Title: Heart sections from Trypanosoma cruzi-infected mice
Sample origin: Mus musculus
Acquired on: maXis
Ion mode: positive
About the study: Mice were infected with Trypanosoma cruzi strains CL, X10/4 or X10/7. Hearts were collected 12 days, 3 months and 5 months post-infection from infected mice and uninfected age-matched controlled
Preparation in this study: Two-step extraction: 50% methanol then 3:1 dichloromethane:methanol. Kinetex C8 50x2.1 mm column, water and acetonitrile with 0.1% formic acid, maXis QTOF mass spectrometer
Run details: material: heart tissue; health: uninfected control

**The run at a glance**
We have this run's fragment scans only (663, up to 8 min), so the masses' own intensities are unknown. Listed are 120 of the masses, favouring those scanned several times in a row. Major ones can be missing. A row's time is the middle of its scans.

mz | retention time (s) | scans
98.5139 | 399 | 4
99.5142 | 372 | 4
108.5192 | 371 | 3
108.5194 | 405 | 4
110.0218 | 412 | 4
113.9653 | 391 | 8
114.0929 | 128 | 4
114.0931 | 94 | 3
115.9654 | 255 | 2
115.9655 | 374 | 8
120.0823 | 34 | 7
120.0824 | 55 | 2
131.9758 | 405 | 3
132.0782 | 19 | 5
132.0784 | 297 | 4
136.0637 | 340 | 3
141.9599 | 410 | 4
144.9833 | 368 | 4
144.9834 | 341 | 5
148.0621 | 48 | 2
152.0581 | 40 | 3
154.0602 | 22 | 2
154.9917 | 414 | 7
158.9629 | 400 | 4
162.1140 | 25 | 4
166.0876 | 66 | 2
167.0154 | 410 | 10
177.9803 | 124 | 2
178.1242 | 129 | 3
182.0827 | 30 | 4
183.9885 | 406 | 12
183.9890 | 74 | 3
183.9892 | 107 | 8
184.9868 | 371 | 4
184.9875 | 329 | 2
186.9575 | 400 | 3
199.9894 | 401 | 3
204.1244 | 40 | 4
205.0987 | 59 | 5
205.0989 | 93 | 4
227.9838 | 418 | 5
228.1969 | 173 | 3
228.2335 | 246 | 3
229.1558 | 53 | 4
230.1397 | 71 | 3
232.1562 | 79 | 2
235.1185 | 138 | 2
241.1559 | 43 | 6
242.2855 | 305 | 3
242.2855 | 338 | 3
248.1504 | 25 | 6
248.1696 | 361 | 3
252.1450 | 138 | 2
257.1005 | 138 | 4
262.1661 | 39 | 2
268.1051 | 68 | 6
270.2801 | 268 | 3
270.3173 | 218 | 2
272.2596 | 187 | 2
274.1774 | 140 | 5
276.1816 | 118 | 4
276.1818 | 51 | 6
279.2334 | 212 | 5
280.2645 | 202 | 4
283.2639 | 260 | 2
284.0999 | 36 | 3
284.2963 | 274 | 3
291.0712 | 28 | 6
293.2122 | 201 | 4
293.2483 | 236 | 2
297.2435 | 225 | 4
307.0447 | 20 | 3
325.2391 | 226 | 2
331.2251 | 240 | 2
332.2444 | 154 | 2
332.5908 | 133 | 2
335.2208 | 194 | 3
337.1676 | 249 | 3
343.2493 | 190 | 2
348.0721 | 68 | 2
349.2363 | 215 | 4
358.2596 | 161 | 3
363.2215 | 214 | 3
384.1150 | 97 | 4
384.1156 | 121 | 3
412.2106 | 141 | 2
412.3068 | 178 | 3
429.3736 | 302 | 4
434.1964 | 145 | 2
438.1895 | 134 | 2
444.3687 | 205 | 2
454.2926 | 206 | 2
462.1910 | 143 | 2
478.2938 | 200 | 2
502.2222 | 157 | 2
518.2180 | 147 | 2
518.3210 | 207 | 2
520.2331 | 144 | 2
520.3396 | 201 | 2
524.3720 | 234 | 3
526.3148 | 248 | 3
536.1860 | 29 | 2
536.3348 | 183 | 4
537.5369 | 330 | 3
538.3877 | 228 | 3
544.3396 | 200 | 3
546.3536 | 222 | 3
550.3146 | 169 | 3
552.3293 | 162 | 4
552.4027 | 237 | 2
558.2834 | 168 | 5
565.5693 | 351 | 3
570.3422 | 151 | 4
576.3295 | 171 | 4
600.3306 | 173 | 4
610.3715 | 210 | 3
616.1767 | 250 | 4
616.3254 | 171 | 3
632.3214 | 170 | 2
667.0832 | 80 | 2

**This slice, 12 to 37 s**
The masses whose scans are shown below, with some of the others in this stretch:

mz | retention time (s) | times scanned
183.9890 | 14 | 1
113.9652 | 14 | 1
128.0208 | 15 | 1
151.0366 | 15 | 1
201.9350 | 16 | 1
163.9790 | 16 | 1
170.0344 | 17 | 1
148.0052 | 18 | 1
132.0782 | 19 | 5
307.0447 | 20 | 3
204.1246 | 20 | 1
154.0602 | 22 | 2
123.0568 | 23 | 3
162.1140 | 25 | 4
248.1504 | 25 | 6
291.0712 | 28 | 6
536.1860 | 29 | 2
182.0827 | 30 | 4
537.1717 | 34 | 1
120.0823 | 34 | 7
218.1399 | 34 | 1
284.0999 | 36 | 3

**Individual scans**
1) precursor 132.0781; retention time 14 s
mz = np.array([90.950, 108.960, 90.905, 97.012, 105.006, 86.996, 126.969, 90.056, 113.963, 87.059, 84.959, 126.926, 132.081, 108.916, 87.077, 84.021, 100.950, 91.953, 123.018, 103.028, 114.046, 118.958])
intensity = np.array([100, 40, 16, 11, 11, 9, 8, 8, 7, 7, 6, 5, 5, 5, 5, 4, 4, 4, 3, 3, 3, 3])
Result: Ion formula C4H10N3O2+; adduct and structure open. This scan alone may not settle the call. Some main peaks are unassigned, so the spectrum may be mixed.

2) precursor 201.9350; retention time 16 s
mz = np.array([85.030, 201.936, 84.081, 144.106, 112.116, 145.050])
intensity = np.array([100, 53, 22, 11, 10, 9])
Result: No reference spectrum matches. No confident formula.

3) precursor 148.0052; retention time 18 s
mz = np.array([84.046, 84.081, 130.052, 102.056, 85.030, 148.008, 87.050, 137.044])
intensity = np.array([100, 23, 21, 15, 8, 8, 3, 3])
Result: [M+H-2H2O]+ of C4H9NO5S, probably Homocysteic acid, NC(CCS(=O)(=O)O)C(=O)O. This scan alone may not settle the call. Estimated probability 0.74.
Peaks: 148.008 precursor | 85.030 C4H5O2+ (HNOS lost) | 84.046 C4H6NO+ (O2S lost)
Candidates for C4H9NO5S [M+H-2H2O]+, with the chance of each: Homocysteic acid, NC(CCS(=O)(=O)O)C(=O)O (0.74) | something else (0.26)

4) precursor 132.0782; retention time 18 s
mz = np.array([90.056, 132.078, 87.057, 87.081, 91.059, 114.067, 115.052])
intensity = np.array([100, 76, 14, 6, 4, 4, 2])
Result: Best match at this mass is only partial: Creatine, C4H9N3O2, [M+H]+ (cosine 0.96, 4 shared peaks). Candidate ion formulas, none certain: C4H10N3O2+ 0.58. If right, neutral C4H9N3O2, [M+H]+. Assuming C4H10N3O2+: fragments: 114.067 C4H8N3O+, 90.056 C3H8NO2+, 87.057 C3H7N2O+. Neutral losses: CH3NO to 87.057.

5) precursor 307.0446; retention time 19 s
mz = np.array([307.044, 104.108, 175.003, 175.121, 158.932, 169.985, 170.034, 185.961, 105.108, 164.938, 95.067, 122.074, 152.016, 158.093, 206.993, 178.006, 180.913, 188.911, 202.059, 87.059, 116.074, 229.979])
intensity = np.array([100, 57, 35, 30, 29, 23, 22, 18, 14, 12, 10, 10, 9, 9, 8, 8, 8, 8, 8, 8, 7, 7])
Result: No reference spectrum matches. No confident formula. Neutral losses: C5H8O4 to 175.003. Fragments with one fitting formula: 104.108 C5H14NO+. Commonly read as 104.108 (choline), though other structures fit.

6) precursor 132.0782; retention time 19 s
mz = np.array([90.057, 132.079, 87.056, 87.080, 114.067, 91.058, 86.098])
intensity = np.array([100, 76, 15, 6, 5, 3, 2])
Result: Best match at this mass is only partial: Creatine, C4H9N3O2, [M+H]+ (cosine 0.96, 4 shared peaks). Candidate ion formulas, none certain: C4H10N3O2+ 0.57. If right, neutral C4H9N3O2, [M+H]+. Assuming C4H10N3O2+: fragment formulas: 114.067 C4H8N3O+, 90.057 C3H8NO2+, 87.056 C3H7N2O+. Neutral losses: CH3NO to 87.056.

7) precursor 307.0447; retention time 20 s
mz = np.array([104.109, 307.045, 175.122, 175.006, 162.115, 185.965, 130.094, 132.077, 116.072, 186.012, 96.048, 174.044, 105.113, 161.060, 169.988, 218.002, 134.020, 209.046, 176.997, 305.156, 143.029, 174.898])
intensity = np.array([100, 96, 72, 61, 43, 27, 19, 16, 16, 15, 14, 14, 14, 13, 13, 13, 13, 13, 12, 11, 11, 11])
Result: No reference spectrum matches. No confident formula. Fragments with one fitting formula: 116.072 C5H10NO2+, 104.109 C5H14NO+. Commonly read as 104.109 (choline), though other structures fit.

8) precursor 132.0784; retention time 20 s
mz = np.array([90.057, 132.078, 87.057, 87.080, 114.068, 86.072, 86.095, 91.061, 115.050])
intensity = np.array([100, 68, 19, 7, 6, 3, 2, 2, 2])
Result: [M+H]+ of C4H9N3O2; best candidate, uncertain: Creatine, CN(CC(=O)O)C(=N)N. This scan alone may not settle the call. Estimated probability 0.66.
Peaks: 132.078 precursor | 114.068 C4H8N3O+ (H2O lost) | 90.057 C3H8NO2+ (CH2N2 lost) | 87.057 C3H7N2O+ (CH3NO lost)
Candidates for C4H9N3O2 [M+H]+, with the chance of each: Creatine, CN(CC(=O)O)C(=N)N (0.66) | something else (0.34)

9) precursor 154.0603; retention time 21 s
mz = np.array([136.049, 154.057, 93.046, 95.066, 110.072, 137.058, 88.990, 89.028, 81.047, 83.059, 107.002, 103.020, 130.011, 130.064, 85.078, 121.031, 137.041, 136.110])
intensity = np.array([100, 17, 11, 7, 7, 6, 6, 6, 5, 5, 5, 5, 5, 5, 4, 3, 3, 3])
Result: Appears at about the same time as scan 8, and together they fit one molecule, C4H9N3O2, as [M+H]+ there and [M+Na]+ here. From this scan alone: Ion formula C6H8N3O2+; adduct and structure open. This scan alone may not settle the call.

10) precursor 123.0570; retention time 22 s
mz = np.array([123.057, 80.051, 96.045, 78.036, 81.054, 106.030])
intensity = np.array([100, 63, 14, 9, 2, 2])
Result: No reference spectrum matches. No confident formula. Neutral losses: HNCO to 80.051, CH3NO to 78.036. Fragments with one fitting formula: 80.051 C5H6N+.

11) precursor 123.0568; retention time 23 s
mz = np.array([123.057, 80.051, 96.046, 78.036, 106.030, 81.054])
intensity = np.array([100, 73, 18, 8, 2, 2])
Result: Tentative composition C4H12O2P+. Possibly formed in the source.

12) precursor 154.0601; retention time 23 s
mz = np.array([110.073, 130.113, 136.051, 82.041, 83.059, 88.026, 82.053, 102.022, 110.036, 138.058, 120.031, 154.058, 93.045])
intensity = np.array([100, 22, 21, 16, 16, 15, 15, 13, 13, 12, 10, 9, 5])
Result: Appears at about the same time as scan 8, and the two masses fit one molecule, C4H9N3O2, as [M+H]+ there and [M+Na]+ here. So this ion is probably C4H9N3NaO2+.

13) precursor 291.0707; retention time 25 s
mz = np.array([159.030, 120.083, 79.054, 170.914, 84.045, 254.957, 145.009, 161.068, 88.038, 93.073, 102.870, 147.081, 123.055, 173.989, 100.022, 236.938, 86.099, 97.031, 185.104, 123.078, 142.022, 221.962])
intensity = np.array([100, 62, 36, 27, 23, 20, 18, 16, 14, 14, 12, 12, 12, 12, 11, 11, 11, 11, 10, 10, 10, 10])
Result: [M+Na]+ of C10H12N4O5; best candidate, uncertain: Inosine, O=c1nc[nH]c2c1ncn2C1OC(CO)C(O)C1O. Estimated probability 0.69. Likely class: Purine nucleosides. This scan alone may not settle the call.
Peaks: 161.068 C4H9N4O3+ | 123.055 C4H8N2NaO+ | 120.083 C8H10N+ | 84.045 C4H6NO+
Candidates for C10H12N4O5 [M+Na]+, with the chance of each: Inosine, O=c1nc[nH]c2c1ncn2C1OC(CO)C(O)C1O (0.69) | Allopurinol riboside, OCC1OC(n2ncc3c(O)ncnc32)C(O)C1O (0.04) | something else (0.27)

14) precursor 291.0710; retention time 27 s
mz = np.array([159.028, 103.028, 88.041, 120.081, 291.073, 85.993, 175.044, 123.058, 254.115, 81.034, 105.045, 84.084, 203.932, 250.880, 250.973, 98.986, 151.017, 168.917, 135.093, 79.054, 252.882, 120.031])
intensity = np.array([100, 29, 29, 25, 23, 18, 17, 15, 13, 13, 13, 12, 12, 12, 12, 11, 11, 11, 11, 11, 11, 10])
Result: [M+Na]+ of C10H12N4O5; best candidate, uncertain: Inosine, O=c1nc[nH]c2c1ncn2C1OC(CO)C(O)C1O. Estimated probability 0.69. Likely class: Purine nucleosides. This scan alone may not settle the call.
Peaks: 291.073 precursor | 135.093 C8H11N2+ | 123.058 C6H7N2O+ | 120.081 C8H10N+ | 120.031 C3H6NO4+ | 105.045 C6H5N2+ | 103.028 C4H4N2Na+ | 88.041 C3H6NO2+ | 81.034 C5H5O+
Candidates for C10H12N4O5 [M+Na]+, with the chance of each: Inosine, O=c1nc[nH]c2c1ncn2C1OC(CO)C(O)C1O (0.69) | Allopurinol riboside, OCC1OC(n2ncc3c(O)ncnc32)C(O)C1O (0.04) | something else (0.27)

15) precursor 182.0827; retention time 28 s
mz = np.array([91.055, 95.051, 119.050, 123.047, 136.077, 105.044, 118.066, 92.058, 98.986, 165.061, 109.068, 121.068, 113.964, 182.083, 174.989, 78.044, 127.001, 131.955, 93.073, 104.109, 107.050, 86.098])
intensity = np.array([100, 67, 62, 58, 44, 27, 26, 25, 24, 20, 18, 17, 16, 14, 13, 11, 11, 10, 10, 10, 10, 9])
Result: [M+H]+ of C9H11NO3, probably Tyrosine, NC(Cc1ccc(O)cc1)C(=O)O. Estimated probability 0.85. Likely class: Carboxylic acids and derivatives.
Peaks: 182.083 precursor | 136.077 C8H10NO+ tyrosine immonium | 121.068 C8H9O+ (CH3NO2 lost) | 119.050 C8H7O+ (CH5NO2 lost) | 118.066 C8H8N+ (CH2O2 + H2O lost) | 107.050 C7H7O+ hydroxybenzyl | 95.051 C6H7O+ (C3H5NO2 lost) | 91.055 C7H7+ benzyl/tropylium
Candidates for C9H11NO3 [M+H]+, with the chance of each: Tyrosine, NC(Cc1ccc(O)cc1)C(=O)O (0.85) | something else (0.15)

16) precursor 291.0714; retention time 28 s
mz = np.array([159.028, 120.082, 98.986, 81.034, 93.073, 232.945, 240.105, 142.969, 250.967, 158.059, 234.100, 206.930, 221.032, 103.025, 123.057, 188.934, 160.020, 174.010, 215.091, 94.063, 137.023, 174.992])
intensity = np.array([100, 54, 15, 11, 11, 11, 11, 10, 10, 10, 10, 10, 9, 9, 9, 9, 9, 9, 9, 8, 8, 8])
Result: [M+Na]+ of C10H12N4O5; best candidate, uncertain: Inosine, O=c1nc[nH]c2c1ncn2C1OC(CO)C(O)C1O. Estimated probability 0.67. Likely class: Purine nucleosides. This scan alone may not settle the call.
Peaks: 158.059 C8H9NNaO+ | 137.023 C5H6NaO3+ | 123.057 C6H7N2O+ | 120.082 C8H10N+ | 81.034 C5H5O+
Candidates for C10H12N4O5 [M+Na]+, with the chance of each: Inosine, O=c1nc[nH]c2c1ncn2C1OC(CO)C(O)C1O (0.67) | Allopurinol riboside, OCC1OC(n2ncc3c(O)ncnc32)C(O)C1O (0.03) | something else (0.30)

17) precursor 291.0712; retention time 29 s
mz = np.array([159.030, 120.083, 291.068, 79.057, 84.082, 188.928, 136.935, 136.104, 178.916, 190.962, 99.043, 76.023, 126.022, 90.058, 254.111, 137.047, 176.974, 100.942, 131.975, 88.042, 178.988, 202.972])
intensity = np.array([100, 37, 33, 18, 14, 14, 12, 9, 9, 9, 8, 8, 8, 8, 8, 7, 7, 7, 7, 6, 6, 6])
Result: [M+Na]+ of C10H12N4O5; best candidate, uncertain: Inosine, O=c1nc[nH]c2c1ncn2C1OC(CO)C(O)C1O. Estimated probability 0.69. Likely class: Purine nucleosides. This scan alone may not settle the call.
Peaks: 120.083 C8H10N+ | 99.043 C3H8NaO2+ | 88.042 C3H6NO2+ | 84.082 C5H10N+
Candidates for C10H12N4O5 [M+Na]+, with the chance of each: Inosine, O=c1nc[nH]c2c1ncn2C1OC(CO)C(O)C1O (0.69) | Allopurinol riboside, OCC1OC(n2ncc3c(O)ncnc32)C(O)C1O (0.04) | something else (0.27)

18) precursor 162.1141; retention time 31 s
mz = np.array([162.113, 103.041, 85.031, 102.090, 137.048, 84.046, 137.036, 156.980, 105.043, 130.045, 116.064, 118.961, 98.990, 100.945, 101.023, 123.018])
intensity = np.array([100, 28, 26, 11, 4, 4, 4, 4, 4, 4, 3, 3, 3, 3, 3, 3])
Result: Ion formula C7H16NO3+; adduct and structure open. This scan alone may not settle the call. Estimated probability 0.95.
Peaks: 162.113 precursor | 103.041 C4H7O3+ (C3H9N lost) | 85.031 C4H5O2+ | 84.046 C4H6NO+

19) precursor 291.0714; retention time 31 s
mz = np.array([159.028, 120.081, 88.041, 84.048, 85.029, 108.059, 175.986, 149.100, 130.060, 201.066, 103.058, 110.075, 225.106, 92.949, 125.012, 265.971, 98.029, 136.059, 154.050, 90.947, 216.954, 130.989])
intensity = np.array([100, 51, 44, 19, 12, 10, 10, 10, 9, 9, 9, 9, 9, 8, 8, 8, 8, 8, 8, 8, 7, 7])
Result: [M+Na]+ of C10H12N4O5; best candidate, uncertain: Inosine, O=c1nc[nH]c2c1ncn2C1OC(CO)C(O)C1O. This scan alone may not settle the call. Estimated probability 0.65.
Peaks: 201.066 C9H10N2NaO2+ (CH2N2O3 lost) | 159.028 C4H8NaO5+ | 120.081 C8H10N+ | 88.041 C3H6NO2+ | 85.029 C4H5O2+
Candidates for C10H12N4O5 [M+Na]+, with the chance of each: Inosine, O=c1nc[nH]c2c1ncn2C1OC(CO)C(O)C1O (0.65) | Allopurinol riboside, OCC1OC(n2ncc3c(O)ncnc32)C(O)C1O (0.03) | something else (0.32)

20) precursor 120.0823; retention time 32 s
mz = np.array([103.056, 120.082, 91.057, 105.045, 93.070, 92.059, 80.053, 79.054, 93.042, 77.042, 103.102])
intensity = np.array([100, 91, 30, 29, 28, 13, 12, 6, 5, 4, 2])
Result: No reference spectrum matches. No confident formula. Neutral losses: NH3 to 103.056. Fragments with one fitting formula: 103.056 C8H7+.

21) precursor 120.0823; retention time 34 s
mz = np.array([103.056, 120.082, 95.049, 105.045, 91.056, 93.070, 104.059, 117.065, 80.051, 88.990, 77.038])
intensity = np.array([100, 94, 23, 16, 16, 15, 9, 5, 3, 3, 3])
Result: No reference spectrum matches. No confident formula. Neutral losses: NH3 to 103.056. Fragments with one fitting formula: 91.056 C7H7+. Commonly read as 91.056 (benzyl or tropylium), though other structures fit.

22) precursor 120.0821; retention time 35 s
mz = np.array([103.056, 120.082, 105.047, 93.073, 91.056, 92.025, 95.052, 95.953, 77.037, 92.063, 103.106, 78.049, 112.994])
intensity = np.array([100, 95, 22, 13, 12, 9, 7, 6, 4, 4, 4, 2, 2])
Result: Ion formula C8H10N+; adduct and structure open. This scan alone may not settle the call. Estimated probability 0.98.
Peaks: 120.082 precursor | 103.056 C8H7+ (NH3 lost) | 91.056 C7H7+ (CH3N lost)

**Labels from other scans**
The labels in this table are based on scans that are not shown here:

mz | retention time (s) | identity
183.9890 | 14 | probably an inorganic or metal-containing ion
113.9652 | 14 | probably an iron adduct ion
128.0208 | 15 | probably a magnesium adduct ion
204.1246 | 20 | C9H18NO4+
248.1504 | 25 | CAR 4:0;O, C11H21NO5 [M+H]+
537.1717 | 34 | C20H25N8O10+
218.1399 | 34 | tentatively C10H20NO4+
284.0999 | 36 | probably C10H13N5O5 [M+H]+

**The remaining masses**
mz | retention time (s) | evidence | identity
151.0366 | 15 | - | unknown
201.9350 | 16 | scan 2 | unknown
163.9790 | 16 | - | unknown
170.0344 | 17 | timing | probably [M+K]+ of the molecule that gives 132.0782 (tentatively Creatine)
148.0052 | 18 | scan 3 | likely Homocysteic acid, C4H9NO5S [M+H-2H2O]+
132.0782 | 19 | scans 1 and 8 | tentatively Creatine, C4H9N3O2 [M+H]+
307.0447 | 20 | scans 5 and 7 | unknown
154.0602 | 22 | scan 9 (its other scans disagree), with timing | probably C6H8N3O2+, though it may just be [M+Na]+ of the molecule that gives 132.0782 (tentatively Creatine)
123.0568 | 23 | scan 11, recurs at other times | tentatively C4H12O2P+ (perhaps background, or a peak's tail)
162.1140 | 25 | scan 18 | probably C7H16NO3+
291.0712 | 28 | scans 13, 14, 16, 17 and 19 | tentatively Inosine, C10H12N4O5 [M+Na]+
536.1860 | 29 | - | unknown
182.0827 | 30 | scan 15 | likely Tyrosine, C9H11NO3 [M+H]+
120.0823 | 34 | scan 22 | probably C8H10N+

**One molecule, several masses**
- At 19 s, 2 masses probably come from one molecule, tentatively Creatine (C4H9N3O2): 132.0782 [M+H]+ and 170.0344 [M+K]+.